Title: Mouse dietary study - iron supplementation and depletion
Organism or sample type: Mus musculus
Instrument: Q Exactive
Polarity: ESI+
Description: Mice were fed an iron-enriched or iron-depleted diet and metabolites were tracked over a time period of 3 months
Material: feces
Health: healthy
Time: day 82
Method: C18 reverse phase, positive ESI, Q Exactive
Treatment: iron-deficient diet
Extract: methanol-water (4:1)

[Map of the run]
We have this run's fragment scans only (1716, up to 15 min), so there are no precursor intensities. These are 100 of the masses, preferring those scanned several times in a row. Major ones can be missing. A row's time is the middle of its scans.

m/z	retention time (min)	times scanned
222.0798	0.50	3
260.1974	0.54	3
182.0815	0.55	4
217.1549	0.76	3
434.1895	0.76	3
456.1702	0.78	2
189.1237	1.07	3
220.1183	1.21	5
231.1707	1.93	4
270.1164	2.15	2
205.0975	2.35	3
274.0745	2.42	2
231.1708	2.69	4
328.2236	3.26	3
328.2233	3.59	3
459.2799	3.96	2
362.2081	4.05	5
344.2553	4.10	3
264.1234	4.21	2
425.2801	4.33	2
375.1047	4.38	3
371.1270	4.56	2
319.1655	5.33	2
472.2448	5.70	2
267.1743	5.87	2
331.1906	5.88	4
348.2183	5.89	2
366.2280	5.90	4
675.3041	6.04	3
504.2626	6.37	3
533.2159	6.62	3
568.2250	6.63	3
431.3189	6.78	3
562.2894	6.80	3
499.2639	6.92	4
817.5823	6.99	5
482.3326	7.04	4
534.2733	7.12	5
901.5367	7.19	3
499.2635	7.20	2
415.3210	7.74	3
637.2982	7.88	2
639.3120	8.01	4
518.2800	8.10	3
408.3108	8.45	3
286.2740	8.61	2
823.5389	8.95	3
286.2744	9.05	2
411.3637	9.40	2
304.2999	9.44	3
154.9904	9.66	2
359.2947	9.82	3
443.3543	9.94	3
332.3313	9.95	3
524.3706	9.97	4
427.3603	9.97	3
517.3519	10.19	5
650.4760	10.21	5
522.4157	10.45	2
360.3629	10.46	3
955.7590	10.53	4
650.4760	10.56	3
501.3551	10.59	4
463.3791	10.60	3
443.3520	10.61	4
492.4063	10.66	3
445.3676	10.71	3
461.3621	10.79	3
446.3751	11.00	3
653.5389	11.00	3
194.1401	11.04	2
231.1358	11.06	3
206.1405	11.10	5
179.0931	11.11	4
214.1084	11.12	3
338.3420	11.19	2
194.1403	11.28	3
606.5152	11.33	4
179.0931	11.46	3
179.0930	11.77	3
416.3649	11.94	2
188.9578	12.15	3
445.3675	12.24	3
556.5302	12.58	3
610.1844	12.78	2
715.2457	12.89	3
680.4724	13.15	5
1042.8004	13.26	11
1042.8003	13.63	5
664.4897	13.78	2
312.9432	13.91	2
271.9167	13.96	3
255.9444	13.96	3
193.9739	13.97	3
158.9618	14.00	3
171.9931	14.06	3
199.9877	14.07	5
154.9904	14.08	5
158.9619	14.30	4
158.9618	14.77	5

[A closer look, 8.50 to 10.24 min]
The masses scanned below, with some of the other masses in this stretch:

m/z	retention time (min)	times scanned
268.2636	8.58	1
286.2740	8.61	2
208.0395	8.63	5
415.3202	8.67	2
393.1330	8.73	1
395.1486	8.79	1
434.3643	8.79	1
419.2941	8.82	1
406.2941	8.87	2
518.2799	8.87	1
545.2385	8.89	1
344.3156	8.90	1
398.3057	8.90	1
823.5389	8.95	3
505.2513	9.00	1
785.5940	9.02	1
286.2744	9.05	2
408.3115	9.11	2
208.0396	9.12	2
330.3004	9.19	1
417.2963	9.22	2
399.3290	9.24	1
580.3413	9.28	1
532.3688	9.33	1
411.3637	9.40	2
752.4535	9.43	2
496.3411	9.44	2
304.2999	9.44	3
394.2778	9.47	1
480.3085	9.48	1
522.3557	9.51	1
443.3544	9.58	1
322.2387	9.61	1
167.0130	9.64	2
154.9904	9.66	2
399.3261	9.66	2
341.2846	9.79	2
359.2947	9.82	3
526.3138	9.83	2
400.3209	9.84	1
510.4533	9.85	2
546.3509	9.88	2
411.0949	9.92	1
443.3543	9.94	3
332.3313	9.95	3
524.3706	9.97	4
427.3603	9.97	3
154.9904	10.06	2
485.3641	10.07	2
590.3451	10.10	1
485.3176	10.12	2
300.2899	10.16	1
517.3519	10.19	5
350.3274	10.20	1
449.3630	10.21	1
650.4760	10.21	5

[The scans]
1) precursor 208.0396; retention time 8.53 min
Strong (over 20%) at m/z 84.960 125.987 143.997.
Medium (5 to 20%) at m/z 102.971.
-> Likely calcium adduct ion: CaC7H10N3O2+.

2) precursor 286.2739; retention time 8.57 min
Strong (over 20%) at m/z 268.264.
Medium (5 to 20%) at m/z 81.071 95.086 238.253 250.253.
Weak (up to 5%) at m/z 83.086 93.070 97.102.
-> Likely formula C17H35NO2 ([M+H]+, ion C17H36NO2+). Class: Organooxygen compounds.
Peaks: 268.264 C17H34NO+ loss of H2O; 250.253 C17H32N+ loss of 2 H2O; 238.253 C16H32N+ loss of CH4O2; 95.086 C7H11+; 83.086 C6H11+; 81.071 C6H9+

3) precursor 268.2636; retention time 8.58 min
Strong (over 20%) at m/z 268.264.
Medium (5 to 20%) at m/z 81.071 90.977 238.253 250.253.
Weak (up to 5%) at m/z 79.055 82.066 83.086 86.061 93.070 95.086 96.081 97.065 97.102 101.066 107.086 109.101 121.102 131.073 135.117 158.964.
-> Appears at about the same time as scan 2, and together they fit one molecule, C17H35NO2, as [M+H]+ there and [M+H-H2O]+ here. That would make the ion C17H34NO+.
Peaks: 268.264 C17H34NO+ precursor; 250.253 C17H32N+ loss of H2O; 238.253 C16H32N+ loss of CH2O; 135.117 C10H15+; 121.102 C9H13+; 109.101 C8H13+ loss of C9H21NO; 107.086 C8H11+; 97.102 C7H13+ loss of C10H21NO; 97.065 C6H9O+ loss of C11H25N; 96.081 C6H10N+ loss of C11H24O; 95.086 C7H11+ loss of C10H23NO; 93.070 C7H9+; 86.061 C4H8NO+ loss of C13H26; 83.086 C6H11+ loss of C11H23NO; 82.066 C5H8N+ loss of C12H26O; 81.071 C6H9+ loss of C11H25NO; 79.055 C6H7+

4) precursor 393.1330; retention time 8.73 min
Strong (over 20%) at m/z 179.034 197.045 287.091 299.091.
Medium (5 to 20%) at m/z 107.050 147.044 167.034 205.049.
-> Likely formula C23H20O6 ([M+H]+, ion C23H21O6+). Class: Diarylheptanoids.
Chance of each structure for C23H20O6 [M+H]+: COc1cc(O)c(Cc2ccccc2O)c(O)c1C(=O)C=Cc1ccc(O)cc1, p=0.17; methylphelligrin A, COc1cc2c(c(O)c1Cc1ccccc1O)C(=O)CC(c1ccc(O)cc1)O2, p=0.14; Methylphelligrin B, COc1cc(O)c2c(c1Cc1ccccc1O)OC(c1ccc(O)cc1)CC2=O, p=0.11; COc1cc(O)c(Cc2ccccc2O)c2c1C(=O)CC(c1ccc(O)cc1)O2 (in silico), p=0.10; not listed, p=0.48
Peaks: 299.091 C17H15O5+ loss of C6H6O; 287.091 C16H15O5+ loss of C7H6O; 205.049 C11H9O4+ loss of C12H12O2; 197.045 C9H9O5+ loss of C14H12O; 179.034 C9H7O4+; 167.034 C8H7O4+; 147.044 C9H7O2+; 107.050 C7H7O+

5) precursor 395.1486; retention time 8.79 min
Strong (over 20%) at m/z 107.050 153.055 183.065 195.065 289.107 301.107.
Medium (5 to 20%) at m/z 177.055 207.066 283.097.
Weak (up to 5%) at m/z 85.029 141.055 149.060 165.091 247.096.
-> Tentatively COc1cc(O)c(Cc2ccccc2O)c(O)c1C(=O)CCc1ccc(O)cc1 (C23H22O6, [M+H]+). Class: Diarylheptanoids.
Chance of each structure for C23H22O6 [M+H]+: COc1cc(O)c(Cc2ccccc2O)c(O)c1C(=O)CCc1ccc(O)cc1, p=0.59; not listed, p=0.41
Peaks: 301.107 C17H17O5+ loss of C6H6O; 289.107 C16H17O5+ loss of C7H6O; 283.097 C17H15O4+ loss of C6H8O2; 247.096 C14H15O4+ loss of C9H8O2; 207.066 C11H11O4+ loss of C12H12O2; 195.065 C10H11O4+; 183.065 C9H11O4+; 177.055 C10H9O3+; 165.091 C10H13O2+; 153.055 C8H9O3+; 149.060 C9H9O2+; 107.050 C7H7O+; 85.029 C4H5O2+

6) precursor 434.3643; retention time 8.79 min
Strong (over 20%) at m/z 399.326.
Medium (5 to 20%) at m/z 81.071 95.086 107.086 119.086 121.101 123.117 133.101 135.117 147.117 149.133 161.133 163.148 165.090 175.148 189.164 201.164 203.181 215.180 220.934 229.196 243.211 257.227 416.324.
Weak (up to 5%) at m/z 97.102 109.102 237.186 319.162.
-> Ion formula C27H48NO3+; adduct and structure open. Class: Steroids and steroid derivatives.
Peaks: 399.326 C27H43O2+ loss of H2O + NH3; 257.227 C19H29+ loss of C8H19NO3; 243.211 C18H27+ loss of C9H21NO3; 237.186 C15H25O2+ loss of C12H23NO; 229.196 C17H25+; 215.180 C16H23+; 203.181 C15H23+; 201.164 C15H21+; 189.164 C14H21+; 175.148 C13H19+; 163.148 C12H19+; 161.133 C12H17+; 149.133 C11H17+; 147.117 C11H15+; 135.117 C10H15+; 133.101 C10H13+; 123.117 C9H15+; 121.101 C9H13+; 119.086 C9H11+; 109.102 C8H13+; 107.086 C8H11+; 97.102 C7H13+; 95.086 C7H11+; 81.071 C6H9+

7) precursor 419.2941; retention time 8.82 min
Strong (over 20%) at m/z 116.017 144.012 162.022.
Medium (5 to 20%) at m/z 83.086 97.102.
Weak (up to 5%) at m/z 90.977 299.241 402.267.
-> Tentative formulas, best first: C21H43N2O4S+, score 0.84. Top candidate: [M+H]+ of C21H42N2O4S. Under C21H43N2O4S+: assigned ions: 402.267 C21H40NO4S+, 162.022 C5H8NO3S+, 144.012 C5H6NO2S+, 116.017 C4H6NOS+, 97.102 C7H13+, 83.086 C6H11+.

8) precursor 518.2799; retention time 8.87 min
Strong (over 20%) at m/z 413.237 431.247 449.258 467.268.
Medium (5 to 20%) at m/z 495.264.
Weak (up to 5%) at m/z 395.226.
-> Tentative formulas, best first: C34H36N3O2+, score 0.64. Top candidate: [M+H]+ of C34H35N3O2. Under C34H36N3O2+: assigned product ions: 449.258 C31H33N2O+, 431.247 C31H31N2+.

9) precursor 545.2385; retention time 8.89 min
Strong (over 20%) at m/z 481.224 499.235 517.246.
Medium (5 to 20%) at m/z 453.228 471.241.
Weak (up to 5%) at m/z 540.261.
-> Losses from the precursor: CO to 517.246, CH2O2 to 499.235, CH2O2 + H2O to 481.224.

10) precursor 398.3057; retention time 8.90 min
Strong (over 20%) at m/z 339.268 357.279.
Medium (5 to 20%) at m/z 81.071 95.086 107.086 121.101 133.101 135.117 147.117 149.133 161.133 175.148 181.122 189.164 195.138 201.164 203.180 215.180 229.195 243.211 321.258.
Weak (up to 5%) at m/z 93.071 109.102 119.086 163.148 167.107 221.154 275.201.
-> Best ion formula, uncertain: C26H40NO2+.
Peaks: 357.279 C24H37O2+ loss of C2H3N; 339.268 C24H35O+ loss of C2H5NO; 321.258 C24H33+ loss of C2H7NO2; 243.211 C18H27+ loss of C8H13NO2; 229.195 C17H25+ loss of C9H15NO2; 215.180 C16H23+ loss of C10H17NO2; 203.180 C15H23+ loss of C11H17NO2; 201.164 C15H21+ loss of C11H19NO2; 195.138 C12H19O2+; 189.164 C14H21+; 181.122 C11H17O2+; 175.148 C13H19+; 167.107 C10H15O2+; 161.133 C12H17+; 149.133 C11H17+; 147.117 C11H15+; 135.117 C10H15+; 133.101 C10H13+; 121.101 C9H13+; 119.086 C9H11+; 109.102 C8H13+; 107.086 C8H11+; 95.086 C7H11+; 81.071 C6H9+

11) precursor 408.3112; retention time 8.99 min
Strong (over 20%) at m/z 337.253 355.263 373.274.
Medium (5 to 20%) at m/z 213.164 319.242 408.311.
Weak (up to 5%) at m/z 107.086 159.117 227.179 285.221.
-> Likely formula C24H38O4 ([M+NH4]+, ion C24H42NO4+).
Chance of each structure for C24H38O4 [M+NH4]+: 12alpha-hydroxy-3-oxo-5beta-cholan-24-oate, CC(CCC(=O)O)C1CCC2C3CCC4CC(=O)CCC4(C)C3CC(O)C12C, p=0.28; 7alpha-hydroxy-3-oxo-5beta-cholan-24-oate, CC(CCC(=O)O)C1CCC2C3C(O)CC4CC(=O)CCC4(C)C3CCC12C, p=0.21; CC(CCC(=O)O)C1CCC2C3CC(=O)C4CC(O)CCC4(C)C3CCC12C, p=0.03; not listed, p=0.48
Peaks: 408.311 C24H42NO4+ precursor; 373.274 C24H37O3+ loss of H2O + NH3; 355.263 C24H35O2+ loss of 2 H2O + NH3; 337.253 C24H33O+; 319.242 C24H31+; 213.164 C16H21+

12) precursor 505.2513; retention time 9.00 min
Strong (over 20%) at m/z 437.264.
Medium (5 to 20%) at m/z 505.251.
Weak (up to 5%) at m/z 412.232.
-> Tentative formulas, best first: C24H38N2NaO8+, score 0.08.

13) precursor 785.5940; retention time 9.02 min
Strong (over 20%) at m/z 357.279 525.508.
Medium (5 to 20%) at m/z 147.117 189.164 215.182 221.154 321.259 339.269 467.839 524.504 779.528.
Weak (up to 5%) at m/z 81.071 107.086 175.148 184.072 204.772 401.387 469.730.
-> Ion formula C48H81O8+; adduct and structure open.
Peaks: 357.279 C24H37O2+; 339.269 C24H35O+; 321.259 C24H33+; 221.154 C14H21O2+; 189.164 C14H21+; 175.148 C13H19+; 147.117 C11H15+; 107.086 C8H11+; 81.071 C6H9+

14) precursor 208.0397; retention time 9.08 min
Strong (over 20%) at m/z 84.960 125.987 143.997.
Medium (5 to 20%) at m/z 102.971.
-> Likely calcium adduct ion: CaC7H10N3O2+.

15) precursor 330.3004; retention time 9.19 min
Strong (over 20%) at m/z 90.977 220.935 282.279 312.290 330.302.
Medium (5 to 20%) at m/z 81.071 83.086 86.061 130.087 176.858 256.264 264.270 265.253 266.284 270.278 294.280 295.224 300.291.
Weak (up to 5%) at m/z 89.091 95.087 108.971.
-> Ion formula C19H40NO3+; adduct and structure open.
Peaks: 330.302 C19H40NO3+ precursor; 312.290 C19H38NO2+ loss of H2O; 300.291 C18H38NO2+ loss of CH2O; 294.280 C19H36NO+ loss of 2 H2O; 282.279 C18H36NO+ loss of CH4O2; 266.284 C18H36N+ loss of CH2O2 + H2O; 265.253 C18H33O+; 264.270 C18H34N+; 256.264 C16H34NO+ loss of C3H6O2; 130.087 C6H12NO2+; 95.087 C7H11+; 86.061 C4H8NO+; 83.086 C6H11+; 81.071 C6H9+

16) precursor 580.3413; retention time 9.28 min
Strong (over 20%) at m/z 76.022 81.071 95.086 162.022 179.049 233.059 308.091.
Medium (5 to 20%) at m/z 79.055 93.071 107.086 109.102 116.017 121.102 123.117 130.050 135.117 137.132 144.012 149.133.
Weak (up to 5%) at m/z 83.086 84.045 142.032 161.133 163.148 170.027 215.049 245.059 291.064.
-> Best ion formula, uncertain: C30H50N3O6S+. Class: Carboxylic acids and derivatives.
Peaks: 308.091 C10H18N3O6S+; 162.022 C5H8NO3S+; 149.133 C11H17+; 144.012 C5H6NO2S+; 137.132 C10H17+; 135.117 C10H15+; 130.050 C5H8NO3+; 123.117 C9H15+; 121.102 C9H13+; 116.017 C4H6NOS+; 109.102 C8H13+; 107.086 C8H11+; 95.086 C7H11+; 93.071 C7H9+; 84.045 C4H6NO+; 81.071 C6H9+; 79.055 C6H7+; 76.022 C2H6NS+

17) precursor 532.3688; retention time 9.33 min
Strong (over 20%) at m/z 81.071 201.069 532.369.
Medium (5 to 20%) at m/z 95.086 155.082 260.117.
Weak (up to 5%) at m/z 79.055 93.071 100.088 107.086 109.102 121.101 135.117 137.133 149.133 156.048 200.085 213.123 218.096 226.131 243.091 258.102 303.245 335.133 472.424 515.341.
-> Likely formula C29H49N5O2S ([M+H]+, ion C29H50N5O2S+).
Chance of each structure for C29H49N5O2S [M+H]+: CC(C)=CCCC(C)=CCCC(C)=CCCC(C)=CCSCC1NC(=O)C(CCCN=C(N)N)NC1=O (in silico), p=0.10; not listed, p=0.90
Peaks: 532.369 C29H50N5O2S+ precursor; 515.341 C29H47N4O2S+ loss of NH3; 226.131 C9H16N5O2+; 201.069 C8H13N2O2S+; 200.085 C8H14N3OS+; 156.048 C7H10NOS+; 155.082 C7H11N2O2+; 149.133 C11H17+; 137.133 C10H17+; 135.117 C10H15+; 121.101 C9H13+; 109.102 C8H13+; 107.086 C8H11+; 100.088 C4H10N3+; 95.086 C7H11+; 93.071 C7H9+; 81.071 C6H9+; 79.055 C6H7+

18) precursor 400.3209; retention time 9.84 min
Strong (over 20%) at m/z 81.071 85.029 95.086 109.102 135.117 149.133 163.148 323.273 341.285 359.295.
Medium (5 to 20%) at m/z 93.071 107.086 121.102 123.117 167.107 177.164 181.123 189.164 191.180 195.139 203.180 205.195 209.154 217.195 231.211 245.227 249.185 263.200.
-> Ion formula C26H42NO2+; adduct and structure open.
Peaks: 359.295 C24H39O2+ loss of C2H3N; 341.285 C24H37O+ loss of C2H5NO; 323.273 C24H35+ loss of C2H7NO2; 263.200 C17H27O2+ loss of C9H15N; 249.185 C16H25O2+ loss of C10H17N; 245.227 C18H29+ loss of C8H13NO2; 231.211 C17H27+ loss of C9H15NO2; 217.195 C16H25+ loss of C10H17NO2; 209.154 C13H21O2+ loss of C13H21N; 203.180 C15H23+ loss of C11H19NO2; 195.139 C12H19O2+; 191.180 C14H23+; 189.164 C14H21+; 181.123 C11H17O2+; 177.164 C13H21+; 167.107 C10H15O2+; 163.148 C12H19+; 149.133 C11H17+; 135.117 C10H15+; 123.117 C9H15+; 121.102 C9H13+; 109.102 C8H13+; 107.086 C8H11+; 95.086 C7H11+; 93.071 C7H9+; 85.029 C4H5O2+; 81.071 C6H9+

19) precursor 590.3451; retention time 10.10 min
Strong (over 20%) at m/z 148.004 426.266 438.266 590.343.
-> Likely formula C31H53NO6S ([M+Na]+, ion C31H53NNaO6S+).
Chance of each structure for C31H53NO6S [M+Na]+: Cc1c(C)c2c(c(C)c1O)CCC(C)(CCCC(C)CCCC(C)CCCC(C)C(=O)NCCS(=O)(=O)O)O2 (in silico), p=0.15; not listed, p=0.85
Peaks: 438.266 C22H41NNaO4S+ loss of C9H12O2; 426.266 C21H41NNaO4S+ loss of C10H12O2

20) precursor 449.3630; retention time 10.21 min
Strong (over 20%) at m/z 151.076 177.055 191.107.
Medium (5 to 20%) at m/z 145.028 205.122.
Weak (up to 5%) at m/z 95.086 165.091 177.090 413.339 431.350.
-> Best ion formula, uncertain: C28H49O4+.
Peaks: 205.122 C13H17O2+; 191.107 C12H15O2+; 177.055 C10H9O3+; 151.076 C9H11O2+; 145.028 C9H5O2+

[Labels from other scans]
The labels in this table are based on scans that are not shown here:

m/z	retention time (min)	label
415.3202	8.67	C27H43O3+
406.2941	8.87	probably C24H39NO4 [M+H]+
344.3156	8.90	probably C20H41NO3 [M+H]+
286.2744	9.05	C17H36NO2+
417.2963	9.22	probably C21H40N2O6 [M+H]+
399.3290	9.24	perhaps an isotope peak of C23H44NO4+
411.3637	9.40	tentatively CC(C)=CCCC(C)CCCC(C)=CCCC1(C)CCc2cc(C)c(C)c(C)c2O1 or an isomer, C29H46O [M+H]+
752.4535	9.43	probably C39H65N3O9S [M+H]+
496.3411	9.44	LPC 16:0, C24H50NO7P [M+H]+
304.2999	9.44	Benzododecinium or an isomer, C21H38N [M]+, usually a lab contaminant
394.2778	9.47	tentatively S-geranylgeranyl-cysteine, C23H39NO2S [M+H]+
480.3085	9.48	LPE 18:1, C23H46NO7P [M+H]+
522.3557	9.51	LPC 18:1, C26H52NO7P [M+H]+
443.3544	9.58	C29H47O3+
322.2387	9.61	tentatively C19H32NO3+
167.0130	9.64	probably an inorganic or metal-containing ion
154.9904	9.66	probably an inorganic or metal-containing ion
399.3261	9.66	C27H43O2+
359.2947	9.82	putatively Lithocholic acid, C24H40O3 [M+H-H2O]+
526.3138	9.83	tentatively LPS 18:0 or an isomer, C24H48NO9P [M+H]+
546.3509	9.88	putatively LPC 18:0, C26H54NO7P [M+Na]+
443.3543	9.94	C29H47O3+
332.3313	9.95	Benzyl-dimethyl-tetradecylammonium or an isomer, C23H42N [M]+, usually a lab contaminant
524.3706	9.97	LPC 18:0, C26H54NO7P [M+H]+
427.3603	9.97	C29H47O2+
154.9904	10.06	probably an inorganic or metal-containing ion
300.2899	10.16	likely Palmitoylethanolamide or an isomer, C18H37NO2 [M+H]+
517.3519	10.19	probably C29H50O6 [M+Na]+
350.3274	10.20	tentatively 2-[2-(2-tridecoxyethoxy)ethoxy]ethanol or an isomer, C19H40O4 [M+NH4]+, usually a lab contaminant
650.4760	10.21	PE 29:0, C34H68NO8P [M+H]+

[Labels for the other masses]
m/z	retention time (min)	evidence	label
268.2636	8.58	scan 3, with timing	probably [M+H-H2O]+ of the molecule that gives 286.2740 (C17H35NO2)
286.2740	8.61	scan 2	probably C17H35NO2 [M+H]+
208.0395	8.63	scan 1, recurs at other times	probably a calcium adduct ion (perhaps background, or a peak's tail)
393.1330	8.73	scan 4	probably C23H20O6 [M+H]+
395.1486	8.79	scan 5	tentatively COc1cc(O)c(Cc2ccccc2O)c(O)c1C(=O)CCc1ccc(O)cc1, C23H22O6 [M+H]+
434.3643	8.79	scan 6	C27H48NO3+
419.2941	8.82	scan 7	unknown
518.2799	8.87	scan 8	unknown
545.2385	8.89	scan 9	unknown
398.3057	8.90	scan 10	tentatively C26H40NO2+
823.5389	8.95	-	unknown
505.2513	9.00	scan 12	unknown
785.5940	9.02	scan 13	C48H81O8+
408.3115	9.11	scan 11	probably C24H38O4 [M+NH4]+
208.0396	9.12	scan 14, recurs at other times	probably a calcium adduct ion (perhaps background, or a peak's tail)
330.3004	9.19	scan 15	C19H40NO3+
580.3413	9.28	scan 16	tentatively C30H50N3O6S+
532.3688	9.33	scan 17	probably C29H49N5O2S [M+H]+
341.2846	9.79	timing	probably [M+H-2H2O]+ of the molecule that gives 359.2947 (putatively Lithocholic acid)
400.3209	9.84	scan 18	C26H42NO2+
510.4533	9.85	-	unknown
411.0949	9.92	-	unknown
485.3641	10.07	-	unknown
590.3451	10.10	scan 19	probably C31H53NO6S [M+Na]+
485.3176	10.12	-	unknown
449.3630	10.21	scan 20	tentatively C28H49O4+

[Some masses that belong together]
- At 8.61 min, 2 masses probably come from one molecule, C17H35NO2: 286.2740 [M+H]+ and 268.2636 [M+H-H2O]+.
- At 9.82 min, 2 masses probably come from one molecule, putatively Lithocholic acid (C24H40O3): 359.2947 [M+H-H2O]+ and 341.2846 [M+H-2H2O]+.